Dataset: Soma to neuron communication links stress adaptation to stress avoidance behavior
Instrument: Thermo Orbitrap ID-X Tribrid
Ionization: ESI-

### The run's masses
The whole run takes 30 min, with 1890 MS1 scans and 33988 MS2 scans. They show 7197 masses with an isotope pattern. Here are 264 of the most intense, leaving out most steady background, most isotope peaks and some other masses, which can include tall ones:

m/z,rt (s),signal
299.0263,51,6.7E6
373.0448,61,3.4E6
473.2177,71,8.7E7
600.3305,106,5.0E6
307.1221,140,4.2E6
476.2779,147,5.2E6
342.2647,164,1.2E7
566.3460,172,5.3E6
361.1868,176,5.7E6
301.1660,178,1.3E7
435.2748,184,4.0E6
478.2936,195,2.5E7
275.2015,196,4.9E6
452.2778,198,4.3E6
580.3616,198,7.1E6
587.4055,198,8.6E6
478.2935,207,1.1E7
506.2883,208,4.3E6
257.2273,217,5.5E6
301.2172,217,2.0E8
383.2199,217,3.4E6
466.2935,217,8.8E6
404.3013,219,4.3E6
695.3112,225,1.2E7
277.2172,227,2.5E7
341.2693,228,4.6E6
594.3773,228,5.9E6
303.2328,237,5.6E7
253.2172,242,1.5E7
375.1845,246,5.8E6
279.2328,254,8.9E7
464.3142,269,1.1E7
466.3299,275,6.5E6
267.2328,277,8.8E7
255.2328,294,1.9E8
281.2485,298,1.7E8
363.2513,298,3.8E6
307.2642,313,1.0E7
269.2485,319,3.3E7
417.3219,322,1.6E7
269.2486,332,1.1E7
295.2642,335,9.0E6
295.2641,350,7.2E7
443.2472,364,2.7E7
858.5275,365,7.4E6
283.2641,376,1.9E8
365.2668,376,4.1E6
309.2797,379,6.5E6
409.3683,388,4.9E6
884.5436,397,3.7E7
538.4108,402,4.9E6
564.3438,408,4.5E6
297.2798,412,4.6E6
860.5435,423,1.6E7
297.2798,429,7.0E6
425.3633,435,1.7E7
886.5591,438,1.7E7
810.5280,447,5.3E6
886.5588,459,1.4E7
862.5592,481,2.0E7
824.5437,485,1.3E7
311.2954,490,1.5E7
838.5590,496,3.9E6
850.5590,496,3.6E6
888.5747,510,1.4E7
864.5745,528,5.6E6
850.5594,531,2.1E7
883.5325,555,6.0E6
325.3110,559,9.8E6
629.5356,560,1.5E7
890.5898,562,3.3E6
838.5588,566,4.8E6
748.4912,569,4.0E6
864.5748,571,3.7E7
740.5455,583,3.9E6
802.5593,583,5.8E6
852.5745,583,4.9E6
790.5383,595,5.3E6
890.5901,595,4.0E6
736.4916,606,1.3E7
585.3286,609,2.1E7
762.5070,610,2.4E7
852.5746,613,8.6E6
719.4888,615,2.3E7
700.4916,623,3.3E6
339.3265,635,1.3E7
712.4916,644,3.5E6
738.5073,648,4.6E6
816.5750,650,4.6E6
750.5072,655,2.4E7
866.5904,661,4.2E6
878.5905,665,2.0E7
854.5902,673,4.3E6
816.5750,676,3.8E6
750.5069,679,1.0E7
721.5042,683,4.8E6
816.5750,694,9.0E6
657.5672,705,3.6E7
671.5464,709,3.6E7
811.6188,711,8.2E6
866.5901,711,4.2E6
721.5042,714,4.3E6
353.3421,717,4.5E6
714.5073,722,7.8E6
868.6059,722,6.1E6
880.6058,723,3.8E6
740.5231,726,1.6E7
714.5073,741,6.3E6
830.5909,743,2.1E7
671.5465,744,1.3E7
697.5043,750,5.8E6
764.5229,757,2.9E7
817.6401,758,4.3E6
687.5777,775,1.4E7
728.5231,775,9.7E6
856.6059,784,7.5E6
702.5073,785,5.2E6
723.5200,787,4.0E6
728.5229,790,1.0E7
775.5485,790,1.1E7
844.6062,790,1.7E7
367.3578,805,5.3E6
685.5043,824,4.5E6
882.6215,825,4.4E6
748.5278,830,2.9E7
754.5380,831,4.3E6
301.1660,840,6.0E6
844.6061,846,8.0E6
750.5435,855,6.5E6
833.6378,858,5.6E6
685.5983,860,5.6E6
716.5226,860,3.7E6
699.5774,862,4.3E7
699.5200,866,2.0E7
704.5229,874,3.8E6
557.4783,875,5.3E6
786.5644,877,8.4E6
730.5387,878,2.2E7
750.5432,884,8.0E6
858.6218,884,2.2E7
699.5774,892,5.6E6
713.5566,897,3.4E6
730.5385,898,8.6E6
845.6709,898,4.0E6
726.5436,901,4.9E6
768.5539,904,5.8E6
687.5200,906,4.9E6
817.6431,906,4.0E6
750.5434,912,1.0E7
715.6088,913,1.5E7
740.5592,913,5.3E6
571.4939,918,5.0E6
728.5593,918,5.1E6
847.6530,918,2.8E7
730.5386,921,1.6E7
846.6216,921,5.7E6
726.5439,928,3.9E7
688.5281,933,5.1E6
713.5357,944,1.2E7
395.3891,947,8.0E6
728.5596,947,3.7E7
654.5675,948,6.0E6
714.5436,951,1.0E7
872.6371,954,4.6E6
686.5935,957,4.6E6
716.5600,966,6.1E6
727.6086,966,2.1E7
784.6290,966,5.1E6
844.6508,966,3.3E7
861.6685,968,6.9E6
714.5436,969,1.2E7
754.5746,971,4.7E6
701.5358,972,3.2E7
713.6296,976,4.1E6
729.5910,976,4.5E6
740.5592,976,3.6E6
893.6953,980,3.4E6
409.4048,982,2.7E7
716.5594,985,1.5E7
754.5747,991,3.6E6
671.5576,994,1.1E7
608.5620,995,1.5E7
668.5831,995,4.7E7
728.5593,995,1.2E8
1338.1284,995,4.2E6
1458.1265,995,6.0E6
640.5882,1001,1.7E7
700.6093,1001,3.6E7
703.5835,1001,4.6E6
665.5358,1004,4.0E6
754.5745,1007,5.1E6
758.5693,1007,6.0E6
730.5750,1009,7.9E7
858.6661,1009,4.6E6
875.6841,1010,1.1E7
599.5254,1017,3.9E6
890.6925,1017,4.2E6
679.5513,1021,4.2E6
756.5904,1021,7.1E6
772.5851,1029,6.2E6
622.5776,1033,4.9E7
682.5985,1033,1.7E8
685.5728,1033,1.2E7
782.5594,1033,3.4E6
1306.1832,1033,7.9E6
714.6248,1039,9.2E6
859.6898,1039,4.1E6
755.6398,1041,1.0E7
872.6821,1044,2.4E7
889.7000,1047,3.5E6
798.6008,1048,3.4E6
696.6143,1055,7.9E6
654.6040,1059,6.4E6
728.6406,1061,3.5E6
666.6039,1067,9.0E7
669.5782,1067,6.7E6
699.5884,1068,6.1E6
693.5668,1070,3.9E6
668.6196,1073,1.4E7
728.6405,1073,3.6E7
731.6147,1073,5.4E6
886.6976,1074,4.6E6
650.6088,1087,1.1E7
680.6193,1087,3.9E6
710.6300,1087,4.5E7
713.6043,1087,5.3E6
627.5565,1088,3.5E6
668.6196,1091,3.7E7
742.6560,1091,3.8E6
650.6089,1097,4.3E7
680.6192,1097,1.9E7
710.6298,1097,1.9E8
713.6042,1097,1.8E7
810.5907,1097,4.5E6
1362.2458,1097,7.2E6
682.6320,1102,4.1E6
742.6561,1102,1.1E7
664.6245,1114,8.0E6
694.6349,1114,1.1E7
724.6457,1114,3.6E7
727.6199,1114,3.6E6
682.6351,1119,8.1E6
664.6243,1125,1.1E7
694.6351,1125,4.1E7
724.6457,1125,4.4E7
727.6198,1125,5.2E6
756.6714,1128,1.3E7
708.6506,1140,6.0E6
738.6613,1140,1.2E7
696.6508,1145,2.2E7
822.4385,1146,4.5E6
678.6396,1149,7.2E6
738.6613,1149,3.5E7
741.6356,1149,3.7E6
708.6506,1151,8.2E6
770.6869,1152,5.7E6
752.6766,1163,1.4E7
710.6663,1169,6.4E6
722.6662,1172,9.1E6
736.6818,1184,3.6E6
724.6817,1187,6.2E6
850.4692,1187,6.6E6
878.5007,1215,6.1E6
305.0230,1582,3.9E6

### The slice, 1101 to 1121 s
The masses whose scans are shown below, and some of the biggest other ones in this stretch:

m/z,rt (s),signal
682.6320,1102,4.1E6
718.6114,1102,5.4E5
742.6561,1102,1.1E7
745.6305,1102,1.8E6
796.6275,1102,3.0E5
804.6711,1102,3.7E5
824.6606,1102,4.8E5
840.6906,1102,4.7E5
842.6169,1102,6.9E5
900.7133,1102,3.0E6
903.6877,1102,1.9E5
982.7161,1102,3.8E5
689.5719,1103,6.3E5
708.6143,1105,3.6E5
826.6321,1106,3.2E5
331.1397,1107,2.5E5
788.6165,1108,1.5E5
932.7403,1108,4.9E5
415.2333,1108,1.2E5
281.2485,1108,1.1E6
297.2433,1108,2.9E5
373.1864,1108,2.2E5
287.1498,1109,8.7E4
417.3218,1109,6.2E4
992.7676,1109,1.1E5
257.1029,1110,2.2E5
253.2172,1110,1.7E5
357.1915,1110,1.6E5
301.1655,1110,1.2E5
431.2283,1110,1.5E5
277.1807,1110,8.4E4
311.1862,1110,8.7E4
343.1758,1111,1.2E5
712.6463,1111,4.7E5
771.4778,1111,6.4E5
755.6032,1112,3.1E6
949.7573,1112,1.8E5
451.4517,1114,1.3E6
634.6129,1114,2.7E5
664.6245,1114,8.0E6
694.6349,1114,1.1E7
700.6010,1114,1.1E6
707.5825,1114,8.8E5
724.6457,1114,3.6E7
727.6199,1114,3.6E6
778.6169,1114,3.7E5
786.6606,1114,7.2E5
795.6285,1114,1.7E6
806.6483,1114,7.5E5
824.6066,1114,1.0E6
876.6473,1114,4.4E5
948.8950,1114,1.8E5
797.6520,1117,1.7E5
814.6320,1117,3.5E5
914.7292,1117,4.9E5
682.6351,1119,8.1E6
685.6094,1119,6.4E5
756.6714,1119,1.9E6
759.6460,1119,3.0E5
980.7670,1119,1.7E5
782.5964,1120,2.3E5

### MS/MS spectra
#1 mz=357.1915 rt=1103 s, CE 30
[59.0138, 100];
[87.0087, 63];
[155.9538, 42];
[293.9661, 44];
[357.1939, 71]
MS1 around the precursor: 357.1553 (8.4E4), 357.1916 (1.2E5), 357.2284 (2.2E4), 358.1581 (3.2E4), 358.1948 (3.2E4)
Tentative composition C18H29O7-.
Fragment ions:
59.0138 C2H3O2-
87.0087 C3H3O3-
357.1939 C18H29O7- (precursor)

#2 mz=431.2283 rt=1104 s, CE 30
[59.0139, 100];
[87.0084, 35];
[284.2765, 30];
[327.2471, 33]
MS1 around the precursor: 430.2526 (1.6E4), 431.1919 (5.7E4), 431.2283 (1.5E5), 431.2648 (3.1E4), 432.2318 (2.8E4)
Tentative composition C21H35O9-.
Fragment ions:
59.0139 C2H3O2-
87.0084 C3H3O3-

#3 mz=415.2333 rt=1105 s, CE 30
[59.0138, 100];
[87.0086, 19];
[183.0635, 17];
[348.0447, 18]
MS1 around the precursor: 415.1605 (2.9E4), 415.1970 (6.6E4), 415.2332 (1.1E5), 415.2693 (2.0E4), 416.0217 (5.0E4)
Ion formula C21H35O8-; adduct and structure open. A better scan would help confirm this. The spectrum may be mixed.
Fragment ions:
59.0138 C2H3O2-
87.0086 C3H3O3-

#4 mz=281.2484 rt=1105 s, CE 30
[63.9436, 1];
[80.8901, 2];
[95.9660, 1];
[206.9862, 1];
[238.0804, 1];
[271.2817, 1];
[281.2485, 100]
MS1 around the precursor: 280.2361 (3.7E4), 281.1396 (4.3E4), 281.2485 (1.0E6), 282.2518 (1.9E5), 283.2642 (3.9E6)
Tentative composition C18H33O2-. May be an in-source fragment.

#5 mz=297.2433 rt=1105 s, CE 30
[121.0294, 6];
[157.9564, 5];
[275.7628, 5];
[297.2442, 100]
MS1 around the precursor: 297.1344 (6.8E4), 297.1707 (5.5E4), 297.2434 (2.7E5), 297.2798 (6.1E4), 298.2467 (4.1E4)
Ion formula C18H33O3-; adduct and structure open. A better scan would help confirm this.

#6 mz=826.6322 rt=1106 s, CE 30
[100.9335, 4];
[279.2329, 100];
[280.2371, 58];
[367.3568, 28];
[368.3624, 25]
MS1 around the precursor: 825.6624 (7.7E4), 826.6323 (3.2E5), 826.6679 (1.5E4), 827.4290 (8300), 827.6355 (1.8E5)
phosphatidylethanolamine; PE 18:2_24:0; C47H90NO8P; [M-H]-.
Fragment ions:
279.2329 C18H31O2-

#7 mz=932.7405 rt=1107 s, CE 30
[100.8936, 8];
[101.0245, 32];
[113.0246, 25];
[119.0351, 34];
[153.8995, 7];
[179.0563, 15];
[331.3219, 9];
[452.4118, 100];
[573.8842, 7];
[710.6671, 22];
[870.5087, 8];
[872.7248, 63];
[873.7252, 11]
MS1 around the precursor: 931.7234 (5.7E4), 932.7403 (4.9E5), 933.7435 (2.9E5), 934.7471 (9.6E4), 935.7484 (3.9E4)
Likely formula C50H99NO10 ([M+CH3COO]-, ion C52H102NO12-).
Fragment ions:
101.0245 C4H5O3-
113.0246 C5H5O3-
119.0351 C4H7O4-
179.0563 C6H11O6-
331.3219 C20H43O3-
452.4118 C28H54NO3-
710.6671 C44H88NO5-

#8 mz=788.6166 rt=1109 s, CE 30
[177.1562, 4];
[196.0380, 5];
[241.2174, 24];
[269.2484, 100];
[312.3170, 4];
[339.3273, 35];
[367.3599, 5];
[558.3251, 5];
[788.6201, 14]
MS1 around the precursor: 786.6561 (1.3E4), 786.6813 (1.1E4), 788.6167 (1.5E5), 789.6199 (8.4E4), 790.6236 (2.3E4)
Fragments are those of a phosphatidylethanolamine. Mass fits PE 17:0_22:0, C44H88NO8P, as [M-H]-.
Fragment ions:
196.0380 C5H11NO5P-
241.2174 C15H29O2-
269.2484 C17H33O2-
339.3273 C22H43O2-
788.6201 C44H87NO8P- (precursor)

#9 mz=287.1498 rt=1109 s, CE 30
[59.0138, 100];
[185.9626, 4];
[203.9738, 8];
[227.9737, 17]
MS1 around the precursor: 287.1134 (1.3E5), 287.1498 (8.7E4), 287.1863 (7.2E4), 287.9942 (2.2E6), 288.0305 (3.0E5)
Tentative composition C14H23O6-. The spectrum may be mixed.
Fragment ions:
59.0138 C2H3O2-

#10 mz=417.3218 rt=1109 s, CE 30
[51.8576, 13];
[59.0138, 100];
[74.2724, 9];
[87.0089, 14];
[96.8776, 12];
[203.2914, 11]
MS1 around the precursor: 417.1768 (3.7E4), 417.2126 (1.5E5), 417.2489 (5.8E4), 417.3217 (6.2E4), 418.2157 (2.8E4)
Ion formula C23H45O6-; adduct and structure open. The spectrum may be mixed.
Fragment ions:
59.0138 C2H3O2-
87.0089 C3H3O3-

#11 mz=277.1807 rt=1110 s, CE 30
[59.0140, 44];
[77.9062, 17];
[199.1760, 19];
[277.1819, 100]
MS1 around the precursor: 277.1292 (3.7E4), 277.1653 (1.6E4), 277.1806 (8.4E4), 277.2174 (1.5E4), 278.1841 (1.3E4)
Ion formula C17H25O3-; adduct and structure open. May be an in-source fragment.
Fragment ions:
59.0140 C2H3O2-
277.1819 C17H25O3- (precursor)

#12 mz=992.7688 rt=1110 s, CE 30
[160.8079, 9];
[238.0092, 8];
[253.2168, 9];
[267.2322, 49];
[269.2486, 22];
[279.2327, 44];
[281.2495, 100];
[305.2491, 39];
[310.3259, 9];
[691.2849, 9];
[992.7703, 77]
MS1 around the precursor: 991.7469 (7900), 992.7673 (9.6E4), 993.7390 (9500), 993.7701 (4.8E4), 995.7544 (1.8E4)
Likely formula C58H108NO9P ([M-H]-, ion C58H107NO9P-).
Fragment ions:
253.2168 C16H29O2-
267.2322 C17H31O2-
269.2486 C17H33O2-
279.2327 C18H31O2-
281.2495 C18H33O2-
305.2491 C20H33O2-
992.7703 C58H107NO9P- (precursor)
Structure candidates for C58H108NO9P [M-H]-, most likely first:
CCCCCC=CCC=CCC=CCCCCCCC(=O)OC(COC(=O)CCCCCCCCCCCCCCCC)COP(=O)(O)OCCNC(=O)CCCCCCCCCCCCCCC, p=0.14
CCC=CCC=CCC=CCCCCCCCC(=O)NCCOP(=O)(O)OCC(COC(=O)CCCCCCCCCCCCCCCC)OC(=O)CCCCCCCCCCCCCCCCC, p=0.08
CCCCCC=CCC=CCC=CCCCCCCC(=O)OCC(COP(=O)(O)OCCNC(=O)CCCCCCCCCCCCCCC)OC(=O)CCCCCCCCCCCCCCCC, p=0.07
not listed, p=0.71

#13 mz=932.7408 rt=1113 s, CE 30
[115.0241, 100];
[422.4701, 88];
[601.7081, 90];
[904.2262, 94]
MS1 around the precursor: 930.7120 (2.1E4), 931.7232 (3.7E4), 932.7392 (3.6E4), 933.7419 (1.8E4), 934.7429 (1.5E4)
Ion formula C52H102NO12-; adduct and structure open. A better scan would help confirm this.

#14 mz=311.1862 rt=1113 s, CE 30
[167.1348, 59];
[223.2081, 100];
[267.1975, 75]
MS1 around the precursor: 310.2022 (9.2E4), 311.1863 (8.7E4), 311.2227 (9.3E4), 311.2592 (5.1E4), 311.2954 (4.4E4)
Likely formula C17H28O5 ([M-H]-, ion C17H27O5-). The spectrum may be mixed.

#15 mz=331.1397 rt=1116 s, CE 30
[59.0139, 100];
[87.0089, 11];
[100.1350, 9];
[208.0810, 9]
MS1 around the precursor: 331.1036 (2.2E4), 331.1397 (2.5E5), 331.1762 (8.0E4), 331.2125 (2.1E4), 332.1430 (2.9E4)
Ion formula C15H23O8-; adduct and structure open.
Fragment ions:
59.0139 C2H3O2-
87.0089 C3H3O3-

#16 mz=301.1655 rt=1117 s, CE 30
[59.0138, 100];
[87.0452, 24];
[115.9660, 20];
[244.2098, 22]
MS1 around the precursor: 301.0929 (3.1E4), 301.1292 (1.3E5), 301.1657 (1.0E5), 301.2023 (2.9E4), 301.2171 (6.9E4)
Ion formula C15H25O6-; adduct and structure open.
Fragment ions:
59.0138 C2H3O2-
87.0452 C4H7O2-

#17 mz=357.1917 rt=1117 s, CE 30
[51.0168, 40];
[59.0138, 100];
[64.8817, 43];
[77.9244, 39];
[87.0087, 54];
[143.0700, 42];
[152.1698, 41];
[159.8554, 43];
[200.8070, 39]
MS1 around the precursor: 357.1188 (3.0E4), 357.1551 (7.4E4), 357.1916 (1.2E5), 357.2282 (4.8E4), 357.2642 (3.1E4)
Ion formula C18H29O7-; adduct and structure open. A better scan would help confirm this. Some main peaks are unassigned, so the spectrum may be mixed. The spectrum may be mixed.

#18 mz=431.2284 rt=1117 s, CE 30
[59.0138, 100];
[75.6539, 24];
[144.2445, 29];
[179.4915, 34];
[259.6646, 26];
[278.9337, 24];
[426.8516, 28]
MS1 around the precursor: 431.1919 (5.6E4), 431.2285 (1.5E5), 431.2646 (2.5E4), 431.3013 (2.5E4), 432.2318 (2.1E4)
Ion formula C21H35O9-; adduct and structure open. A better scan would help confirm this. Some main peaks are unassigned, so the spectrum may be mixed.

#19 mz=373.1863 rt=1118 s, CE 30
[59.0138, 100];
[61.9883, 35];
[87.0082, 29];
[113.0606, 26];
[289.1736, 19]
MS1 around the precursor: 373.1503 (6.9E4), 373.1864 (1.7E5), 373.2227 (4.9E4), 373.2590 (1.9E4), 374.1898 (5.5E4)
Ion formula C18H29O8-; adduct and structure open.
Fragment ions:
59.0138 C2H3O2-
87.0082 C3H3O3-
113.0606 C6H9O2-

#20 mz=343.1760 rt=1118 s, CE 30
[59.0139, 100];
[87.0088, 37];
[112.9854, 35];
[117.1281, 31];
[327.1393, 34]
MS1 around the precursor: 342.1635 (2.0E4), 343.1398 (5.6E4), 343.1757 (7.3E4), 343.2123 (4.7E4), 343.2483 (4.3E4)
Tentative composition C17H27O7-. The spectrum may be mixed.
Fragment ions:
59.0139 C2H3O2-
87.0088 C3H3O3-
117.1281 C7H17O-

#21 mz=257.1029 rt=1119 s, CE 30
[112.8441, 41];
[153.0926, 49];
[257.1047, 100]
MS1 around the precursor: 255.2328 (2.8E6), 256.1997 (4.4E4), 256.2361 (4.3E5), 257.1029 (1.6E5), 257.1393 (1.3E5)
Ion formula C12H17O6-; adduct and structure open. A better scan would help confirm this. The spectrum may be mixed.
Fragment ions:
153.0926 C9H13O2-
257.1047 C12H17O6- (precursor)

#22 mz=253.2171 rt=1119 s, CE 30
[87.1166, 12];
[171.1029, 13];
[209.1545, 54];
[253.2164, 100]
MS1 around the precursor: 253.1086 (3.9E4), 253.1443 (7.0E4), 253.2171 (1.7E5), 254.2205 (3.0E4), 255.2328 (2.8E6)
Likely formula C16H30O2 ([M-H]-, ion C16H29O2-).
Fragment ions:
209.1545 C13H21O2- loss of C3H8
253.2164 C16H29O2- (precursor)

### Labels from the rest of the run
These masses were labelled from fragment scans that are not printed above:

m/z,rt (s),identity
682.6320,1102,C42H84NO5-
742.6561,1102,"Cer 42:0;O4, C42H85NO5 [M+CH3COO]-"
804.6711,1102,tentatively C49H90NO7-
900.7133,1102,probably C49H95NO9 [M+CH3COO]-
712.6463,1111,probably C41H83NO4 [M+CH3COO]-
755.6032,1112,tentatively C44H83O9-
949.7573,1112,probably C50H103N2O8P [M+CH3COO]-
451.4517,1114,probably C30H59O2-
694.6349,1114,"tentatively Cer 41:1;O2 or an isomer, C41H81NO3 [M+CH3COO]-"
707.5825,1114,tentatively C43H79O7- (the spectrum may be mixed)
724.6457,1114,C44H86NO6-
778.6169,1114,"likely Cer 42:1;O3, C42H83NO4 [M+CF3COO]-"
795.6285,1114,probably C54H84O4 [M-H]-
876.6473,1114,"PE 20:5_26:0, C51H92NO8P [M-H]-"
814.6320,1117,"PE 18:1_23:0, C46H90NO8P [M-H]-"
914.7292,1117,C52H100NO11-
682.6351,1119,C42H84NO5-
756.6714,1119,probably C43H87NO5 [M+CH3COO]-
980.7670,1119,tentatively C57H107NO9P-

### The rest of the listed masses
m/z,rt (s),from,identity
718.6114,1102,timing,probably [M+Cl]- of the molecule that gives 742.6561 (Cer 42:0;O4)
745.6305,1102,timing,probably [M+NO3]- of the molecule that gives 742.6561 (Cer 42:0;O4)
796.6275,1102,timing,probably [M+CF3COO]- of the molecule that gives 742.6561 (Cer 42:0;O4)
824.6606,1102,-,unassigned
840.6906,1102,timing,probably [M-H]- of the molecule that gives 900.7133 (C49H95NO9)
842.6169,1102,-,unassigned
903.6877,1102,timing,probably [M+NO3]- of the molecule that gives 900.7133 (C49H95NO9)
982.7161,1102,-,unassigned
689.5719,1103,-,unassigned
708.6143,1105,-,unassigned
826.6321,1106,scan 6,"PE 18:2_24:0, C47H90NO8P [M-H]-"
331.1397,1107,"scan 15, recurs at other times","C15H23O8- (perhaps background, or a peak's tail)"
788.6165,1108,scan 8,"PE 17:0_22:0, C44H88NO8P [M-H]-"
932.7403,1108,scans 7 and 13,probably C50H99NO10 [M+CH3COO]-
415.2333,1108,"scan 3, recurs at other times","probably C21H35O8- (the spectrum may be mixed) (perhaps background, or a peak's tail)"
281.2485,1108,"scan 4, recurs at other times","tentatively C18H33O2- (perhaps background, or a peak's tail)"
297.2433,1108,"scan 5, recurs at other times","probably C18H33O3- (perhaps background, or a peak's tail)"
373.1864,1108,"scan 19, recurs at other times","C18H29O8- (perhaps background, or a peak's tail)"
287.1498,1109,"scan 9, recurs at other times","tentatively C14H23O6- (the spectrum may be mixed) (perhaps background, or a peak's tail)"
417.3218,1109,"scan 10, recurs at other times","C23H45O6- (the spectrum may be mixed) (perhaps background, or a peak's tail)"
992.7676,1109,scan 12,probably C58H108NO9P [M-H]-
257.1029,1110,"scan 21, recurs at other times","probably C12H17O6- (the spectrum may be mixed) (perhaps background, or a peak's tail)"
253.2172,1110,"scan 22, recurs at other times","probably C16H30O2 [M-H]- (perhaps background, or a peak's tail)"
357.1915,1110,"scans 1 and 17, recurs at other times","tentatively C18H29O7- (perhaps background, or a peak's tail)"
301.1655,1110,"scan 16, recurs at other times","C15H25O6- (perhaps background, or a peak's tail)"
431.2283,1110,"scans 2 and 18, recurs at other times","tentatively C21H35O9- (perhaps background, or a peak's tail)"
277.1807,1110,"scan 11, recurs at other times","C17H25O3- (perhaps background, or a peak's tail)"
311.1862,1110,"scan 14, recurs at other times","probably C17H28O5 [M-H]- (the spectrum may be mixed) (perhaps background, or a peak's tail)"
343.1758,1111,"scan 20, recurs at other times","tentatively C17H27O7- (the spectrum may be mixed) (perhaps background, or a peak's tail)"
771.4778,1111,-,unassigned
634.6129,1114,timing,probably [M-H]- of the molecule that gives 694.6349 (tentatively Cer 41:1;O2 or an isomer)
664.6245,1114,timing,probably [M-H]- of the molecule that gives 778.6169 (likely Cer 42:1;O3)
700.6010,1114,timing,probably [M+Cl]- of the molecule that gives 778.6169 (likely Cer 42:1;O3)
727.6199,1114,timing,probably [M+NO3]- of the molecule that gives 778.6169 (likely Cer 42:1;O3)
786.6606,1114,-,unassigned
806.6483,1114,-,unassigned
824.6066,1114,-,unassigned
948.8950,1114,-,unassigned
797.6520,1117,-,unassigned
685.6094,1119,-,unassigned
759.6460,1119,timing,probably [M+NO3]- of the molecule that gives 756.6714 (C43H87NO5)
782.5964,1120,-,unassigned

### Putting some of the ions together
- At 1102 s, 4 masses probably come from one molecule, Cer 42:0;O4 (C42H85NO5): 742.6561 [M+CH3COO]-, 718.6114 [M+Cl]-, 745.6305 [M+NO3]- and 796.6275 [M+CF3COO]-.
- At 1102 s, 3 masses probably come from one molecule, C49H95NO9: 900.7133 [M+CH3COO]-, 840.6906 [M-H]- and 903.6877 [M+NO3]-.
- At 1114 s, 4 masses probably come from one molecule, likely Cer 42:1;O3 (C42H83NO4): 778.6169 [M+CF3COO]-, 664.6245 [M-H]-, 700.6010 [M+Cl]- and 727.6199 [M+NO3]-.
- At 1114 s, 2 masses probably come from one molecule, tentatively Cer 41:1;O2 or an isomer (C41H81NO3): 694.6349 [M+CH3COO]- and 634.6129 [M-H]-.
- At 1119 s, 2 masses probably come from one molecule, C43H87NO5: 756.6714 [M+CH3COO]- and 759.6460 [M+NO3]-.